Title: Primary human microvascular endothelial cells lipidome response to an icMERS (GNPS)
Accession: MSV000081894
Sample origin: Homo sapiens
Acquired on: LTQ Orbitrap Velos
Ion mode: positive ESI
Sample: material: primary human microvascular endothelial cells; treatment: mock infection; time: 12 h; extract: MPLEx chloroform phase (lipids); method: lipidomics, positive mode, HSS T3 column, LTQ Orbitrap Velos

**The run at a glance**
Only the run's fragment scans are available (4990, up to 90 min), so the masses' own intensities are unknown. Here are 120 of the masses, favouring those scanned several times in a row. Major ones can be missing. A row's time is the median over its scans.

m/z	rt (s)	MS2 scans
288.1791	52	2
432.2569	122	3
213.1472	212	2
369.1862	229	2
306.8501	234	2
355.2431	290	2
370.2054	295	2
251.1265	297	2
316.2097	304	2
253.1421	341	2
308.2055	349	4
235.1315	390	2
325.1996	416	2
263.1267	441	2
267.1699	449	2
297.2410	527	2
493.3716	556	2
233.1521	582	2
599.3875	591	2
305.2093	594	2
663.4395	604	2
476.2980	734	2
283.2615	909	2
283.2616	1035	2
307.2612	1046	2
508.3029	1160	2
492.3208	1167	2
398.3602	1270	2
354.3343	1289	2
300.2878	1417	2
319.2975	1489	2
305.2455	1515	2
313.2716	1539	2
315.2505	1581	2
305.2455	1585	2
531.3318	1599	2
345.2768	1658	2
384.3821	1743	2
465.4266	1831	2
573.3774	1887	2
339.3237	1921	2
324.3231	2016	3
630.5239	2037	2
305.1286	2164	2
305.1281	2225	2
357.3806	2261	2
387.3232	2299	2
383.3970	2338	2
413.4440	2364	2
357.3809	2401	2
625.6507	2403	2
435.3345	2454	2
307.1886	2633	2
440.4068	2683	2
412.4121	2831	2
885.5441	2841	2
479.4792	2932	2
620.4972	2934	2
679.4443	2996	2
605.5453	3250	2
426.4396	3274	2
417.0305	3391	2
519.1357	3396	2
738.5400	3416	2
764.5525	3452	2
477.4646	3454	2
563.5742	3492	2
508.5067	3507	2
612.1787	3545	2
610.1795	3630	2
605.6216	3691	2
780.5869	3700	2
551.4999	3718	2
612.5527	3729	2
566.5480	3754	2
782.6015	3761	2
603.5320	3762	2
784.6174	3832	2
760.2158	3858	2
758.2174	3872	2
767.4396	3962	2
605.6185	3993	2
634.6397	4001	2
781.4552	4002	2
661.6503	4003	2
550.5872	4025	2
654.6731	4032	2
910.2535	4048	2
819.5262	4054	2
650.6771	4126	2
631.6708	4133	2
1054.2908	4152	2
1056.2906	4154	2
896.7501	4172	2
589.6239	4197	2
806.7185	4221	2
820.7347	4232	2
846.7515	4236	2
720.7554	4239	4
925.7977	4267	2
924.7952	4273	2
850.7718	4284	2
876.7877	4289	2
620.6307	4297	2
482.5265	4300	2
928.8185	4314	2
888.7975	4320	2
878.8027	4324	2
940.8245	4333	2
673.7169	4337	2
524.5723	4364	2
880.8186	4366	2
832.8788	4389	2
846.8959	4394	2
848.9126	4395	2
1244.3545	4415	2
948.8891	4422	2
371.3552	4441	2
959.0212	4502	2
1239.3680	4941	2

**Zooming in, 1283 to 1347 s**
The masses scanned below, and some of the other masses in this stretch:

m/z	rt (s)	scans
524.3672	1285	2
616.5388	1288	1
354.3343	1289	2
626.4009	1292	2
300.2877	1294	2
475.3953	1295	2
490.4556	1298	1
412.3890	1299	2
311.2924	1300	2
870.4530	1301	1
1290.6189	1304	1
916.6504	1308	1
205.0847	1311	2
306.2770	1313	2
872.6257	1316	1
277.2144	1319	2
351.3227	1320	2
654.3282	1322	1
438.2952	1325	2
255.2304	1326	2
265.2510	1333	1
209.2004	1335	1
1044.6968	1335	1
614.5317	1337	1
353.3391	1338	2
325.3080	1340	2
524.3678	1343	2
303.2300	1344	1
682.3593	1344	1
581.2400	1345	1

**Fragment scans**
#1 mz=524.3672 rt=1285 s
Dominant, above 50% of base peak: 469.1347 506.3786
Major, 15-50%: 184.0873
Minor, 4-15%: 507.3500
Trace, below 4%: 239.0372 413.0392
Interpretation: Tentative composition C26H55NO7P+. Much of the strong signal is not assigned to this ion.

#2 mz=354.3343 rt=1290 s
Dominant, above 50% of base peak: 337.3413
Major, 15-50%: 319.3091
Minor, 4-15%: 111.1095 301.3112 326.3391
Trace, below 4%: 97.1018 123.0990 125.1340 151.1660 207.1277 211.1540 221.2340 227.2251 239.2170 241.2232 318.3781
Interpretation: Tentative composition C22H44NO2+. Much of the strong signal is not assigned to this ion.

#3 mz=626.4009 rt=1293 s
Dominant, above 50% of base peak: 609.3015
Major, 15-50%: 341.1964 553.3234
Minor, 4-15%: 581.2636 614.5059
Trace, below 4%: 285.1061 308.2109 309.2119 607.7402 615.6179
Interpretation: The ion is C37H56NO7+. A better scan would help confirm this. Much of the strong signal is not assigned to this ion.

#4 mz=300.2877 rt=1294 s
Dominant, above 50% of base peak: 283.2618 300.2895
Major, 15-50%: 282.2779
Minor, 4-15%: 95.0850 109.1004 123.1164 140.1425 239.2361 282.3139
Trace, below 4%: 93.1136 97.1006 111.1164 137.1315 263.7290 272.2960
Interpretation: [M+H]+ of C18H37NO2; a weak lead is Palmitoylethanolamide, CCCCCCCCCCCCCCCC(=O)NCCO or something close to it. Class: Organonitrogen compounds.
Fragment ions:
95.0850 = C7H11+
97.1006 = C7H13+
109.1004 = C8H13+
123.1164 = C9H15+
140.1425 = C9H18N+
239.2361 = C16H31O+ loss of C2H7NO
282.2779 = C18H36NO+ loss of H2O
283.2618 = C18H35O2+ loss of NH3
300.2895 = C18H38NO2+ (precursor)

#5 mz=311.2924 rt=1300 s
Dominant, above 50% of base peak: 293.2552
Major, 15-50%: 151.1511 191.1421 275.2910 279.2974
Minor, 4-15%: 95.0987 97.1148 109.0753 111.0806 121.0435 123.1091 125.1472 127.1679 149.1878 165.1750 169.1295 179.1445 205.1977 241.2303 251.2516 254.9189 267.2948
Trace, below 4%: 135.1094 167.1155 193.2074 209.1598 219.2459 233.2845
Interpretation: Tentative composition C20H39O2+. Much of the strong signal is not assigned to this ion.

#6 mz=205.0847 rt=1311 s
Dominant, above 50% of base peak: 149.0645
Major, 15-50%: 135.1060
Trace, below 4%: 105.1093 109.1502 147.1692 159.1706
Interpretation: Tentative composition C12H13O3+. Much of the strong signal is not assigned to this ion.

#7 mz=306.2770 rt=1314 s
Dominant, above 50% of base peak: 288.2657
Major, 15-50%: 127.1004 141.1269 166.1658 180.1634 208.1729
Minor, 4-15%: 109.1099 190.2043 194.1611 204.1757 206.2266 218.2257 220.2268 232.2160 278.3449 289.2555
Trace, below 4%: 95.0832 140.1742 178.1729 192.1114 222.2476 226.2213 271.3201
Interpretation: The ion is C20H36NO+.

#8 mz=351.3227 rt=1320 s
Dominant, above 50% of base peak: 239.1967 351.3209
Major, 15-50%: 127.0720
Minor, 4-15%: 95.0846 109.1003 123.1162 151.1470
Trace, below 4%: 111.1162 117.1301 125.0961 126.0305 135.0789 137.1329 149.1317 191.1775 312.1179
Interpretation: Low-mass fragments fit 151.1470 C11H19+, 123.1162 C9H15+, 109.1003 C8H13+, 95.0846 C7H11+.

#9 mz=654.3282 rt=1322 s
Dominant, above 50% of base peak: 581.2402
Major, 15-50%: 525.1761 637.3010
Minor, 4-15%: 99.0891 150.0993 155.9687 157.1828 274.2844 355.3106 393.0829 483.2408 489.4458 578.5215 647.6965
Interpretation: Tentative composition C33H54NO8P2+.
Structure candidates for C33H50O8P2 [M+NH4]+, most likely first:
CC(C)(C)c1ccc(OP2(=O)OCC3(CO2)COP(=O)(Oc2ccc(C(C)(C)C)cc2C(C)(C)C)OC3)c(C(C)(C)C)c1 0.33
not listed 0.67
Fragment ions:
393.0829 = C15H23O8P2+
483.2408 = C25H41O5P2+
525.1761 = C25H35O8P2+
581.2402 = C29H43O8P2+ loss of C4H11N
637.3010 = C33H51O8P2+ loss of NH3

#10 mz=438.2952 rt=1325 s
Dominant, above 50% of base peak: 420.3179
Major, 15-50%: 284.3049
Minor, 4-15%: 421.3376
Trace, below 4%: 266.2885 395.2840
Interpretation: The ion is C21H45NO6P+. A better scan would help confirm this. Much of the strong signal is not assigned to this ion.

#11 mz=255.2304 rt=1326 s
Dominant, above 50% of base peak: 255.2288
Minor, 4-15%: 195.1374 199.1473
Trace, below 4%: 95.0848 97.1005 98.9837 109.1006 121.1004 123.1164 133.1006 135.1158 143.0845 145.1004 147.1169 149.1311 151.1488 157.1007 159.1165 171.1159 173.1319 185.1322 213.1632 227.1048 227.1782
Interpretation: Low-mass fragments fit 123.1164 C9H15+, 109.1006 C8H13+, 97.1005 C7H13+, 95.0848 C7H11+.

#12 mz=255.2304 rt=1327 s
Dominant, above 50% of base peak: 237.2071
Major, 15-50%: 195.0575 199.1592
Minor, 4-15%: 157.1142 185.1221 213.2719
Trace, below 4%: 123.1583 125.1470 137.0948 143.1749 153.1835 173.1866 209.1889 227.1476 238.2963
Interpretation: Tentative composition C16H31O2+. A better scan would help confirm this. Much of the strong signal is not assigned to this ion.

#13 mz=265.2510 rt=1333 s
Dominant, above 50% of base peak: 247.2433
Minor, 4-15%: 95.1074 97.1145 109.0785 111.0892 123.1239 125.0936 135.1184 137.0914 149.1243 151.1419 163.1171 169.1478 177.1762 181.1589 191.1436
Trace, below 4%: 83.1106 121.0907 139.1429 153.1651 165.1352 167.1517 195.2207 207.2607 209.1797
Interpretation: The ion is C18H33O+. A better scan would help confirm this.

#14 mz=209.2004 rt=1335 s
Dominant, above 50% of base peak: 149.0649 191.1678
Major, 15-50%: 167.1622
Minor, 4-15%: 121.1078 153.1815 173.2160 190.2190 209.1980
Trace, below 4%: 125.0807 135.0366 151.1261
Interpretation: Tentative composition C13H25N2+. A better scan would help confirm this.

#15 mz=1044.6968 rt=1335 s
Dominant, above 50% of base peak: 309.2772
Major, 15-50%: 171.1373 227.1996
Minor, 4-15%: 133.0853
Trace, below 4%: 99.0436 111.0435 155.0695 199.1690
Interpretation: Low-mass fragments fit 171.1373 C10H19O2+, 133.0853 C6H13O3+.

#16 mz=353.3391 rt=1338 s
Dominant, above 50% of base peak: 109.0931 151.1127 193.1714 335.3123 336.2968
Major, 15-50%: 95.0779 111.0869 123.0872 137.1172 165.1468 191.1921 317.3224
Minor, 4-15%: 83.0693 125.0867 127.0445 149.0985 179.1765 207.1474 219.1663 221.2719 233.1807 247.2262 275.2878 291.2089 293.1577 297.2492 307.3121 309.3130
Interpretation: The ion is C23H45O2+. A better scan would help confirm this. Much of the strong signal is not assigned to this ion.

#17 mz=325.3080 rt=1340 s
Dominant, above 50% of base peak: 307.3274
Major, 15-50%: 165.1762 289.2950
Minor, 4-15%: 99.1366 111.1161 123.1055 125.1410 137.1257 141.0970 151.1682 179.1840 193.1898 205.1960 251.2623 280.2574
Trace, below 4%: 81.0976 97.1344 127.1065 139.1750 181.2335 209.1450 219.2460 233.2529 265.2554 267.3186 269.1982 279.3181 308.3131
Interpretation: The ion is C21H41O2+. A better scan would help confirm this. Much of the strong signal is not assigned to this ion.

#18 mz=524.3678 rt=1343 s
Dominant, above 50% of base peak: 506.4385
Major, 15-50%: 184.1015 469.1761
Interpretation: The ion is C26H55NO7P+. A better scan would help confirm this. Much of the strong signal is not assigned to this ion.

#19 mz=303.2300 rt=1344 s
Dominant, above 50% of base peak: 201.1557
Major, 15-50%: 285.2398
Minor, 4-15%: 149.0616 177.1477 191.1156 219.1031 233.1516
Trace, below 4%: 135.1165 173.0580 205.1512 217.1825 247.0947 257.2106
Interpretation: Tentative composition C20H31O2+. Much of the strong signal is not assigned to this ion.

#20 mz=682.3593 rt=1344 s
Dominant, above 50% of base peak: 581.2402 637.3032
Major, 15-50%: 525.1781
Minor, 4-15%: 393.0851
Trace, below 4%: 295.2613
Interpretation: Neutral losses: C2H7N to 637.3032. Candidate ion formulas, none certain: C31H56NO15+ 0.82. If C31H56NO15+: assigned ions: 637.3032 C29H49O15+, 581.2402 C25H41O15+, 525.1781 C21H33O15+, 393.0851 C11H21O15+.

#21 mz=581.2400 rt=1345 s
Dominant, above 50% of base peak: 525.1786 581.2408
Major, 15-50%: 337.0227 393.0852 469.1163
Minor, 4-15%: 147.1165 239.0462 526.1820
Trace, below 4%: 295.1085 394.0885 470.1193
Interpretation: Neutral losses: C4H8 to 525.1786. Low-mass fragments fit 147.1165 C11H15+.

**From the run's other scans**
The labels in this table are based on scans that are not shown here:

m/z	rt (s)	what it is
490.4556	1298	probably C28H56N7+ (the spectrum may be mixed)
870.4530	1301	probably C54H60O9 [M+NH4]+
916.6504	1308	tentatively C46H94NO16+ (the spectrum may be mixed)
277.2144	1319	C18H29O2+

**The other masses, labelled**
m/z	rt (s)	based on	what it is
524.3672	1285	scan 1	tentatively C26H55NO7P+ (the spectrum may be mixed)
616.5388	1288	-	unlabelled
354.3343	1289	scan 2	tentatively C22H44NO2+ (the spectrum may be mixed)
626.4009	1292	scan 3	probably C37H56NO7+ (the spectrum may be mixed)
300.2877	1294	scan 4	tentatively Palmitoylethanolamide or an isomer, C18H37NO2 [M+H]+
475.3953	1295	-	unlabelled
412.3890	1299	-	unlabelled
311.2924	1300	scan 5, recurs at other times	tentatively C20H39O2+ (the spectrum may be mixed) (perhaps background, or a peak's tail)
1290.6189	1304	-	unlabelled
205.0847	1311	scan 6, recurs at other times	tentatively C12H13O3+ (the spectrum may be mixed) (perhaps background, or a peak's tail)
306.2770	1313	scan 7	probably C20H36NO+
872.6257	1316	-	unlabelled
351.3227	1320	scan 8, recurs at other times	unlabelled (perhaps background, or a peak's tail)
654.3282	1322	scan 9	tentatively C33H54NO8P2+
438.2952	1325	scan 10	probably C21H45NO6P+ (the spectrum may be mixed)
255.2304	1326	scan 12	tentatively C16H31O2+ (the spectrum may be mixed)
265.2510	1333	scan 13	probably C18H33O+
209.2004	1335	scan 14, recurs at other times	tentatively C13H25N2+ (perhaps background, or a peak's tail)
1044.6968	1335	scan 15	unlabelled
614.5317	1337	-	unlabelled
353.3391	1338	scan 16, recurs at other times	probably C23H45O2+ (the spectrum may be mixed) (perhaps background, or a peak's tail)
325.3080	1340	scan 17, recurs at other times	probably C21H41O2+ (the spectrum may be mixed) (perhaps background, or a peak's tail)
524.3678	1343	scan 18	probably C26H55NO7P+ (the spectrum may be mixed)
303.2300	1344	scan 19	tentatively C20H31O2+ (the spectrum may be mixed)
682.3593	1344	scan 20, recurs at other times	unlabelled (perhaps background, or a peak's tail)
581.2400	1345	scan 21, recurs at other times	unlabelled (perhaps background, or a peak's tail)